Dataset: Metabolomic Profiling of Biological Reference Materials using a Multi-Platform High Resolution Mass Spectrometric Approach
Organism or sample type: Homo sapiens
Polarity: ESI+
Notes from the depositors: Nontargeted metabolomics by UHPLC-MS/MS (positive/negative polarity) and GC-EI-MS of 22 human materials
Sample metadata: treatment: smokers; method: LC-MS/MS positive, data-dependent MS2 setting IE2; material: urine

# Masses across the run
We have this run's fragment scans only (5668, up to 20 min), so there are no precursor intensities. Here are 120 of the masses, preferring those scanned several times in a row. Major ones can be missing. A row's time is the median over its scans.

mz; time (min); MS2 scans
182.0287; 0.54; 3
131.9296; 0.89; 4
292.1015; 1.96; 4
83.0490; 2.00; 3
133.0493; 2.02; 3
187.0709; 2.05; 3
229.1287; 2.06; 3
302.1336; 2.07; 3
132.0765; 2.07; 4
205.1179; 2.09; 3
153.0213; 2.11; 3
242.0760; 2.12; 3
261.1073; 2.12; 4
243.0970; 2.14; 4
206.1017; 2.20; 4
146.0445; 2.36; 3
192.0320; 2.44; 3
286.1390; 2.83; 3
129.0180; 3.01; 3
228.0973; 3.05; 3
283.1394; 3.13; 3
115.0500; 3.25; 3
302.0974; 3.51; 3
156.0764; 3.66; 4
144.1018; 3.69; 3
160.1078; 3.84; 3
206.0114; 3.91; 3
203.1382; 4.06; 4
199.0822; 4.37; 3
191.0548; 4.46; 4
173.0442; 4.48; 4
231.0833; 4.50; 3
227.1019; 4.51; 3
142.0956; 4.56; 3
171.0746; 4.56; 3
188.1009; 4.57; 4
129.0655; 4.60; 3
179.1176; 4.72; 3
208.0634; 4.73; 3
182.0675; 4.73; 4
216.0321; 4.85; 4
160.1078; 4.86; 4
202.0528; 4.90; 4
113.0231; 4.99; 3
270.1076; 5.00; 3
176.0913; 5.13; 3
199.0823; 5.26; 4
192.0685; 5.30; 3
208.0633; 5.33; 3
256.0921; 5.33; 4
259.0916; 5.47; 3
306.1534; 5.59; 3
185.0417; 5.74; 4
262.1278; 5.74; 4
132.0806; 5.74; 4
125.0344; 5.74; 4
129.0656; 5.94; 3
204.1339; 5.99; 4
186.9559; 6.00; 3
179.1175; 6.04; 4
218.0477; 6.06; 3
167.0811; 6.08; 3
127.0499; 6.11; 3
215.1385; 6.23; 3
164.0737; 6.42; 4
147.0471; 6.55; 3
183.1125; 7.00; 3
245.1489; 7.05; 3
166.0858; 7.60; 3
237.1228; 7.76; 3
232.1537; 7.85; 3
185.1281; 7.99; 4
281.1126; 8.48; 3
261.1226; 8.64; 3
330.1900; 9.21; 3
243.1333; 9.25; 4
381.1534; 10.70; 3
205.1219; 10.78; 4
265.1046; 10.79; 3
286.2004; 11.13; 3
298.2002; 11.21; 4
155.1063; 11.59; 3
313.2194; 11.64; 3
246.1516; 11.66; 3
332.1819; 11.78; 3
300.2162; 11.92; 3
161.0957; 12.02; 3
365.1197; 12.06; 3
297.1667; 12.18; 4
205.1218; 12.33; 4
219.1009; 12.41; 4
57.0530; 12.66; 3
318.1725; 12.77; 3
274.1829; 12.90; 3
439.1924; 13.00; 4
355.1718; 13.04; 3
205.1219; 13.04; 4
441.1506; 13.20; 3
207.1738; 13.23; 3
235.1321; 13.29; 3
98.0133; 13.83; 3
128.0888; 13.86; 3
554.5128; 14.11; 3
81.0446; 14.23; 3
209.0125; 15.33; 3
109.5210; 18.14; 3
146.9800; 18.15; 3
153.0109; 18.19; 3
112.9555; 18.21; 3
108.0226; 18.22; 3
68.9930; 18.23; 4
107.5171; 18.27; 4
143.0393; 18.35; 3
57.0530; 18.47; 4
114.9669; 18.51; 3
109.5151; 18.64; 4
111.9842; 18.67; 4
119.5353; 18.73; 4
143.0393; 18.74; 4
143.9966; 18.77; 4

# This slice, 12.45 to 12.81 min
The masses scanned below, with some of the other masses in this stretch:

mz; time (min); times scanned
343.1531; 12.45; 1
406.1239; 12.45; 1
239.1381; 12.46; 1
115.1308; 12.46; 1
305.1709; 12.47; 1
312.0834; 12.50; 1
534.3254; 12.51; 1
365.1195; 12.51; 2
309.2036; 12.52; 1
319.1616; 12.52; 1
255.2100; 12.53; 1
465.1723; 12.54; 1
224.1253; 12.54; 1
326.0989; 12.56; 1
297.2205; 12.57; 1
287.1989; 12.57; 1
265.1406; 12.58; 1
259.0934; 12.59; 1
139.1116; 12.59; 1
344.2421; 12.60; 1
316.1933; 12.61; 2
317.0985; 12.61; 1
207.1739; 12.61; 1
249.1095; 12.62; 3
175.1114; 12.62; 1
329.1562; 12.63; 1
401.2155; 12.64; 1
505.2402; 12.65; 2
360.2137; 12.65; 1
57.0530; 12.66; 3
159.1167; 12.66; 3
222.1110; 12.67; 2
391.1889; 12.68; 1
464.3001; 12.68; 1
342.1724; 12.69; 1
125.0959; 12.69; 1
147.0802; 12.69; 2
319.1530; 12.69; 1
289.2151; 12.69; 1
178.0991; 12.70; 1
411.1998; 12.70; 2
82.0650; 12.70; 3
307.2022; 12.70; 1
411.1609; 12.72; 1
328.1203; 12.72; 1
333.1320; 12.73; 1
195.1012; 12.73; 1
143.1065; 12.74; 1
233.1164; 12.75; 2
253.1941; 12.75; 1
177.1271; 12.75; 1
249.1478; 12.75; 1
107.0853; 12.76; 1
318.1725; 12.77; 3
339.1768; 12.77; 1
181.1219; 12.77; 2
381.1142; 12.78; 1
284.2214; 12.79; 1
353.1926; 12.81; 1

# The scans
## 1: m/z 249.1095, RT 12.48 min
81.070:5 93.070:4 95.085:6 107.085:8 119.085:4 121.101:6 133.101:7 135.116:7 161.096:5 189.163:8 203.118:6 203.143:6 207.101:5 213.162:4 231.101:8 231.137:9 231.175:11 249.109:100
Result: Ion formula probably C12H18NaO4+. This ion alone may not settle the call.
Annotated peaks: 249.109 C12H18NaO4+ precursor | 207.101 C12H15O3+ | 161.096 C11H13O+ | 135.116 C10H15+ | 133.101 C10H13+ | 121.101 C9H13+ | 119.085 C9H11+ | 107.085 C8H11+ | 95.085 C7H11+ | 93.070 C7H9+ | 81.070 C6H9+

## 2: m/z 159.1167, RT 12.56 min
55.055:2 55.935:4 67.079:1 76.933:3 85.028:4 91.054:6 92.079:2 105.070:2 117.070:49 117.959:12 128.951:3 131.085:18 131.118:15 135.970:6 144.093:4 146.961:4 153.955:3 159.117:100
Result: Ion formula probably C12H15+. Possibly formed in the source.
Annotated peaks: 159.117 C12H15+ precursor | 131.085 C10H11+ | 117.070 C9H9+ | 105.070 C8H9+ | 91.054 C7H7+ | 55.055 C4H7+

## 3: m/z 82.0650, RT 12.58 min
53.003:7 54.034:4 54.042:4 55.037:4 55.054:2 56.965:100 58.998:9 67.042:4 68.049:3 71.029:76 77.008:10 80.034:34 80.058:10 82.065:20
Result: Composition C5H8N+; not identified further. This ion alone may not settle the call. Some main peaks are unassigned, so the spectrum may be mixed.

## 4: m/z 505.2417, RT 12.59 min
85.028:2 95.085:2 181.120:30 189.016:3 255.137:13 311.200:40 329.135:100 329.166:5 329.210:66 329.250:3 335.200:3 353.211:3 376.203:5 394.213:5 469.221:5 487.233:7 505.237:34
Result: Ion formula probably C25H38NaO9+. This scan alone may not settle the call.
Annotated peaks: 505.237 C25H38NaO9+ precursor | 329.210 C21H29O3+ | 329.135 C17H22NaO5+ | 311.200 C21H27O2+ | 255.137 C17H19O2+ | 181.120 C9H18NaO2+
Chance of each structure for C25H38O9 [M+Na]+: 11-beta-hydroxyandrosterone-3-glucuronide, CC12CC(O)C3C(CCC4CC(OC5OC(C(=O)O)C(O)C(O)C5O)CCC43C)C1CCC2=O, p=0.15 | other, p=0.85

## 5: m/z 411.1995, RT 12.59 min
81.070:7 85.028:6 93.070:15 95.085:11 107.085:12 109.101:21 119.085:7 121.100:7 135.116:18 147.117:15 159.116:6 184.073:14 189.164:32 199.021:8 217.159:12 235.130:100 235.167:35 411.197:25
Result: Ranked ion formulas (unconfirmed): C19H32NaO8+, score 0.08. Mass differences fit C6H8O6 to 235.167. Small ions: 147.117 C11H15+, 135.116 C10H15+, 119.085 C9H11+, 109.101 C8H13+, 107.085 C8H11+, 95.085 C7H11+, 93.070 C7H9+, 85.028 C4H5O2+, 81.070 C6H9+.

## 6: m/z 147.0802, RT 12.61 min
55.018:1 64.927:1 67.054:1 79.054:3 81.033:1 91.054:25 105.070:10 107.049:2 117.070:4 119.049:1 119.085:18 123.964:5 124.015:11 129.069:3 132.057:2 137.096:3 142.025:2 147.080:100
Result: Composition C10H11O+; not identified further.
Annotated peaks: 147.080 C10H11O+ precursor | 129.069 C10H9+ | 119.085 C9H11+ | 119.049 C8H7O+ | 117.070 C9H9+ | 107.049 C7H7O+ | 105.070 C8H9+ | 91.054 C7H7+ | 81.033 C5H5O+ | 79.054 C6H7+ | 55.018 C3H3O+

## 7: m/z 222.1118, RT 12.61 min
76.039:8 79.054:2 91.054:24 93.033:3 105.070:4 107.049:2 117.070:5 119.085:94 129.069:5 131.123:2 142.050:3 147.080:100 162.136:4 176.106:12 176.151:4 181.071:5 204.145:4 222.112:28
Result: Composition C12H16NO3+; not identified further. Class: Carboxylic acids and derivatives.
Annotated peaks: 222.112 C12H16NO3+ precursor | 176.106 C11H14NO+ | 147.080 C10H11O+ | 129.069 C10H9+ | 119.085 C9H11+ | 117.070 C9H9+ | 105.070 C8H9+ | 91.054 C7H7+ | 76.039 C2H6NO2+

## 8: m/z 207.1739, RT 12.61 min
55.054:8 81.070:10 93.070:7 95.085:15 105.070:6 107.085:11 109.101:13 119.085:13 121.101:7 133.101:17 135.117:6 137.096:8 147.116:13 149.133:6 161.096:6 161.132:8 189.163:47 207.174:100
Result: Composition C14H23O+; not identified further.
Annotated peaks: 207.174 C14H23O+ precursor | 189.163 C14H21+ | 161.132 C12H17+ | 149.133 C11H17+ | 147.116 C11H15+ | 137.096 C9H13O+ | 135.117 C10H15+ | 133.101 C10H13+ | 121.101 C9H13+ | 119.085 C9H11+ | 109.101 C8H13+ | 107.085 C8H11+ | 105.070 C8H9+ | 95.085 C7H11+ | 93.070 C7H9+ | 81.070 C6H9+ | 55.054 C4H7+

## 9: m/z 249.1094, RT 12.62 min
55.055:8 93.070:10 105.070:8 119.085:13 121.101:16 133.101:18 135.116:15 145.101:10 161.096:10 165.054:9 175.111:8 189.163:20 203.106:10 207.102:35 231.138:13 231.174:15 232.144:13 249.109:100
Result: Composition C12H18NaO4+; not identified further. This ion alone may not settle the call.
Annotated peaks: 249.109 C12H18NaO4+ precursor | 207.102 C12H15O3+ | 175.111 C12H15O+ | 165.054 C9H9O3+ | 161.096 C11H13O+ | 145.101 C11H13+ | 135.116 C10H15+ | 133.101 C10H13+ | 121.101 C9H13+ | 119.085 C9H11+ | 105.070 C8H9+ | 93.070 C7H9+ | 55.055 C4H7+

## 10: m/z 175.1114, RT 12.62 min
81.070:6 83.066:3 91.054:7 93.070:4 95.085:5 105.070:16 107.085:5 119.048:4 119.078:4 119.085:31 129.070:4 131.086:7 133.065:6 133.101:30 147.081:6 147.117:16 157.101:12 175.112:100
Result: Composition C12H15O+; not identified further.
Annotated peaks: 175.112 C12H15O+ precursor | 157.101 C12H13+ | 147.117 C11H15+ | 147.081 C10H11O+ | 133.101 C10H13+ | 133.065 C9H9O+ | 131.086 C10H11+ | 129.070 C10H9+ | 119.085 C9H11+ | 107.085 C8H11+ | 105.070 C8H9+ | 95.085 C7H11+ | 93.070 C7H9+ | 91.054 C7H7+ | 81.070 C6H9+

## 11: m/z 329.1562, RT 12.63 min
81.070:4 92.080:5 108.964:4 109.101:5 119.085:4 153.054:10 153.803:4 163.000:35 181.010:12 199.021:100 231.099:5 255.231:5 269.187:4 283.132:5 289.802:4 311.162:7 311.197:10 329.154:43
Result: C14H26NaO7+; most likely C14H26O7 as [M+Na]+. No structure assigned.
Annotated peaks: 329.154 C14H26NaO7+ precursor | 199.021 C6H8NaO6+ | 153.054 C8H9O3+ | 119.085 C9H11+ | 109.101 C8H13+ | 81.070 C6H9+

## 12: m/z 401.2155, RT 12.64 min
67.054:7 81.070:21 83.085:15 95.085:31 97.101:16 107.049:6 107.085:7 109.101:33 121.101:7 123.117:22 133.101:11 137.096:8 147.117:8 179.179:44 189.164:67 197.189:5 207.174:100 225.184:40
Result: Ranked ion formulas (unconfirmed): C20H33O8+, score 0.75. Under C20H33O8+: peaks explained: 225.184 C14H25O2+, 207.174 C14H23O+, 197.189 C13H25O+, 189.164 C14H21+, 179.179 C13H23+, 147.117 C11H15+, 137.096 C9H13O+, 133.101 C10H13+, 123.117 C9H15+, 121.101 C9H13+, 109.101 C8H13+, 107.085 C8H11+, 107.049 C7H7O+, 97.101 C7H13+, 95.085 C7H11+, 83.085 C6H11+, 81.070 C6H9+, 67.054 C5H7+. Mass differences fit C6H8O6 to 225.184.

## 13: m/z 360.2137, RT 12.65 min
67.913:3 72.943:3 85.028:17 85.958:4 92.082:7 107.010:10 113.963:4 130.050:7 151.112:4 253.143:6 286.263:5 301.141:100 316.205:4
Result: C19H31NNaO4+; most likely C19H31NO4 as [M+Na]+. No structure assigned. Class: Fatty Acyls.
Annotated peaks: 301.141 C16H22NaO4+ | 253.143 C14H21O4+ | 151.112 C10H15O+ | 130.050 C5H8NO3+ | 107.010 C4H4NaO2+ | 85.028 C4H5O2+

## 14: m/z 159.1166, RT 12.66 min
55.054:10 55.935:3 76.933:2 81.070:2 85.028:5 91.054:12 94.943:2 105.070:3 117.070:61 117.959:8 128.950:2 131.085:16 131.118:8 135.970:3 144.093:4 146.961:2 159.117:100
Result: Composition C12H15+; not identified further.
Annotated peaks: 159.117 C12H15+ precursor | 131.085 C10H11+ | 117.070 C9H9+ | 105.070 C8H9+ | 91.054 C7H7+ | 55.054 C4H7+

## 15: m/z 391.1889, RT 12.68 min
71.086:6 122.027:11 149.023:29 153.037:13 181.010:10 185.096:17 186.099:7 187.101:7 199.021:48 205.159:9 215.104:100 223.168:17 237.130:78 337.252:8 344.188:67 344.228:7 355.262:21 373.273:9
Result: Small ions: 71.086 C5H11+.

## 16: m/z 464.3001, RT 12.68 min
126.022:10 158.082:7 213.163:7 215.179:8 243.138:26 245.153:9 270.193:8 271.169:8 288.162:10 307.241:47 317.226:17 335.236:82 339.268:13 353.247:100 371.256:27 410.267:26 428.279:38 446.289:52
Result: Composition C26H42NO6+; not identified further. Class: Steroids and steroid derivatives.
Annotated peaks: 446.289 C26H40NO5+ | 428.279 C26H38NO4+ | 410.267 C26H36NO3+ | 371.256 C24H35O3+ | 353.247 C24H33O2+ | 339.268 C24H35O+ | 335.236 C24H31O+ | 317.226 C24H29+ | 307.241 C23H31+ | 271.169 C18H23O2+ | 245.153 C16H21O2+ | 243.138 C16H19O2+ | 215.179 C16H23+ | 213.163 C16H21+ | 158.082 C7H12NO3+

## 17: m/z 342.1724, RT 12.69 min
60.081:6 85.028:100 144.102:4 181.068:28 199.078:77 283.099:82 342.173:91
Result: C17H28NO4S+ fits the precursor's mass; [M+H]+ of C17H27NO4S. Structure not assigned.
Annotated peaks: 342.173 C17H28NO4S+ precursor | 283.099 C14H19O4S+ | 199.078 C10H15O2S+ | 181.068 C10H13OS+ | 144.102 C7H14NO2+ | 85.028 C4H5O2+ | 60.081 C3H10N+

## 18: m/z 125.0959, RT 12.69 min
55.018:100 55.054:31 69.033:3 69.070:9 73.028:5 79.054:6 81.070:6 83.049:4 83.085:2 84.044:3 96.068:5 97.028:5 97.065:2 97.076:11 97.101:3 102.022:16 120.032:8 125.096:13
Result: Composition C8H13O+; not identified further. Possibly formed in the source.
Annotated peaks: 125.096 C8H13O+ precursor | 83.049 C5H7O+ | 81.070 C6H9+ | 79.054 C6H7+ | 69.070 C5H9+ | 55.054 C4H7+ | 55.018 C3H3O+

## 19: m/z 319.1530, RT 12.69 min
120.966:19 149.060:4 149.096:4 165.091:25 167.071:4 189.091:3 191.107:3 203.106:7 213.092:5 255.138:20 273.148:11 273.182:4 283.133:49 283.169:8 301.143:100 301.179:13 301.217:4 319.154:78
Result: C18H23O5+; most likely C18H22O5 as [M+H]+. No structure assigned.
Annotated peaks: 319.154 C18H23O5+ precursor | 301.143 C18H21O4+ | 283.133 C18H19O3+ | 273.148 C17H21O3+ | 255.138 C17H19O2+ | 203.106 C13H15O2+ | 167.071 C9H11O3+ | 165.091 C10H13O2+ | 149.096 C10H13O+ | 149.060 C9H9O2+

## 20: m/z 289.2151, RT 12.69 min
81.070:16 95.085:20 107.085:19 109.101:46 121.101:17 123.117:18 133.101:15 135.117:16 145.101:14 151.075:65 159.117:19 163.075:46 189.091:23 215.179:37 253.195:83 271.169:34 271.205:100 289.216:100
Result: Composition C19H29O2+; not identified further.
Annotated peaks: 289.216 C19H29O2+ precursor | 271.205 C19H27O+ | 253.195 C19H25+ | 215.179 C16H23+ | 189.091 C12H13O2+ | 163.075 C10H11O2+ | 159.117 C12H15+ | 151.075 C9H11O2+ | 145.101 C11H13+ | 135.117 C10H15+ | 133.101 C10H13+ | 123.117 C9H15+ | 121.101 C9H13+ | 109.101 C8H13+ | 107.085 C8H11+ | 95.085 C7H11+ | 81.070 C6H9+

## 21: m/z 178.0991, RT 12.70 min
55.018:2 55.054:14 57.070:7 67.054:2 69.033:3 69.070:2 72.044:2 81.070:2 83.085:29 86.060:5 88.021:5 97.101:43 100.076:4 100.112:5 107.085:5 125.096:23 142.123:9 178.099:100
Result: C8H17ClNO+; most likely C8H16ClNO as [M+H]+. No structure assigned.
Annotated peaks: 178.099 C8H17ClNO+ precursor | 142.123 C8H16NO+ | 100.112 C6H14N+ | 100.076 C5H10NO+ | 97.101 C7H13+ | 86.060 C4H8NO+ | 83.085 C6H11+ | 81.070 C6H9+ | 72.044 C3H6NO+ | 69.070 C5H9+ | 69.033 C4H5O+ | 67.054 C5H7+ | 57.070 C4H9+ | 55.054 C4H7+ | 55.018 C3H3O+
Chance of each structure for C8H16ClNO [M+H]+: 8-chlorooctanamide, NC(=O)CCCCCCCCl, p=0.34 | 3-chlorooctanamide, CCCCCC(Cl)CC(N)=O, p=0.06 | other, p=0.60

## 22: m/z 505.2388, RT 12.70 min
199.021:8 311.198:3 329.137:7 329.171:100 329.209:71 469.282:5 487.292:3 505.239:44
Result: C25H38NaO9+; most likely C25H38O9 as [M+Na]+. No structure assigned.
Annotated peaks: 505.239 C25H38NaO9+ precursor | 329.209 C19H30NaO3+ | 329.171 C18H26NaO4+ | 199.021 C6H8NaO6+
Chance of each structure for C25H38O9 [M+Na]+: 11-beta-hydroxyandrosterone-3-glucuronide, CC12CC(O)C3C(CCC4CC(OC5OC(C(=O)O)C(O)C(O)C5O)CCC43C)C1CCC2=O, p=0.27 | CC12CCC3C(CCC4CC(OC5OC(C(=O)O)C(O)C(O)C5O)CC(O)C43C)C1CCC2=O, p=0.03 | other, p=0.70

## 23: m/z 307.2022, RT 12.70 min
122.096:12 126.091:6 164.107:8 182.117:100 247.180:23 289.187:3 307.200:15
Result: C17H27N2O3+; most likely C17H26N2O3 as [M+H]+. No structure assigned.
Annotated peaks: 307.200 C17H27N2O3+ precursor | 247.180 C15H23N2O+ | 182.117 C10H16NO2+ | 164.107 C10H14NO+ | 126.091 C7H12NO+ | 122.096 C8H12N+

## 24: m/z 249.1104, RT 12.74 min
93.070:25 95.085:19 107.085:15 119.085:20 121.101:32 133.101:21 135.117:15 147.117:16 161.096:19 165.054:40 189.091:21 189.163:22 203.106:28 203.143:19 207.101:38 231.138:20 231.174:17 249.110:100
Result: Ion formula probably C12H18NaO4+. This ion alone may not settle the call.
Annotated peaks: 249.110 C12H18NaO4+ precursor | 207.101 C12H15O3+ | 189.091 C12H13O2+ | 165.054 C9H9O3+ | 161.096 C11H13O+ | 147.117 C11H15+ | 135.117 C10H15+ | 133.101 C10H13+ | 121.101 C9H13+ | 119.085 C9H11+ | 107.085 C8H11+ | 95.085 C7H11+ | 93.070 C7H9+

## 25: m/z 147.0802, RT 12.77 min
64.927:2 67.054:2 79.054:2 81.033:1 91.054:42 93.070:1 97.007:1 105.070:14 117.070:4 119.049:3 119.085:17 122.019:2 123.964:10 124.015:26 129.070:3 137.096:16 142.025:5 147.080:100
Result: Composition C10H11O+; not identified further.
Annotated peaks: 147.080 C10H11O+ precursor | 129.070 C10H9+ | 119.085 C9H11+ | 119.049 C8H7O+ | 117.070 C9H9+ | 105.070 C8H9+ | 91.054 C7H7+ | 67.054 C5H7+

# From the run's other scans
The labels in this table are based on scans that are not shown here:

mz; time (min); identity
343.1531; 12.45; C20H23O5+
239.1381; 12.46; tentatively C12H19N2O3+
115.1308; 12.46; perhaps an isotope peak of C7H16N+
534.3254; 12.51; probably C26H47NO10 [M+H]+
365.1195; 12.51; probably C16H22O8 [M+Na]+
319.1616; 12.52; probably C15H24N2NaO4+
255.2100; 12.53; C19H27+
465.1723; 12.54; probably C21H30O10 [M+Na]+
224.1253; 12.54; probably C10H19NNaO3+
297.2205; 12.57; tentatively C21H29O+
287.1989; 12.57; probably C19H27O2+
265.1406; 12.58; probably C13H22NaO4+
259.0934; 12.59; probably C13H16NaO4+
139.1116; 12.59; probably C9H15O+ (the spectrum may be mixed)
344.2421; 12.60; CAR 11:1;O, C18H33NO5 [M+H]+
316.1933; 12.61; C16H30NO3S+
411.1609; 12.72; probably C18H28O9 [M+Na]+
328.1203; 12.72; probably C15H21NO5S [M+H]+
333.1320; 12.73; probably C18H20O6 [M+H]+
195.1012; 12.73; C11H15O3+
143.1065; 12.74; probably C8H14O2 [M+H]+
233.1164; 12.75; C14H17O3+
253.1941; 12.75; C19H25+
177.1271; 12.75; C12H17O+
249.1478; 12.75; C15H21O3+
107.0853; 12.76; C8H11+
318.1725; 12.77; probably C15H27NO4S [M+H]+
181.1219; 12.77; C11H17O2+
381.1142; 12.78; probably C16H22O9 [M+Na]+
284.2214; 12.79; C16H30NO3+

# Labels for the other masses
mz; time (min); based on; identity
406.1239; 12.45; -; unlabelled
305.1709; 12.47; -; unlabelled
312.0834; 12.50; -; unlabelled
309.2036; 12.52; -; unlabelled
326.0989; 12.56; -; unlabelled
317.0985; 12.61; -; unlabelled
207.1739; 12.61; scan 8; C14H23O+
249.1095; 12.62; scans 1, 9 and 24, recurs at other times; tentatively C12H18NaO4+ (perhaps background, or a peak's tail)
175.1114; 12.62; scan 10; C12H15O+
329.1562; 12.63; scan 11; probably C14H26O7 [M+Na]+
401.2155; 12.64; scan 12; unlabelled
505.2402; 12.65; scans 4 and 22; probably C25H38O9 [M+Na]+
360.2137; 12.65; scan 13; probably C19H31NO4 [M+Na]+
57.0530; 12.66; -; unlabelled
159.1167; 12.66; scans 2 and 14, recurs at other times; tentatively C12H15+ (perhaps background, or a peak's tail)
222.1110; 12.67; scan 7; C12H16NO3+
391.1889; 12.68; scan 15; unlabelled
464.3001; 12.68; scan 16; C26H42NO6+
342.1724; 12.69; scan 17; probably C17H27NO4S [M+H]+
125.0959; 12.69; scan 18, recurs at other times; C8H13O+ (perhaps background, or a peak's tail)
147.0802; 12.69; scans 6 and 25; C10H11O+
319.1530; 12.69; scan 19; probably C18H22O5 [M+H]+
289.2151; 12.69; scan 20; C19H29O2+
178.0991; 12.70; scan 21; probably C8H16ClNO [M+H]+
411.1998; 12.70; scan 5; unlabelled
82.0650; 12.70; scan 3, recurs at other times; probably C5H8N+ (the spectrum may be mixed) (perhaps background, or a peak's tail)
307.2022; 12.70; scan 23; probably C17H26N2O3 [M+H]+
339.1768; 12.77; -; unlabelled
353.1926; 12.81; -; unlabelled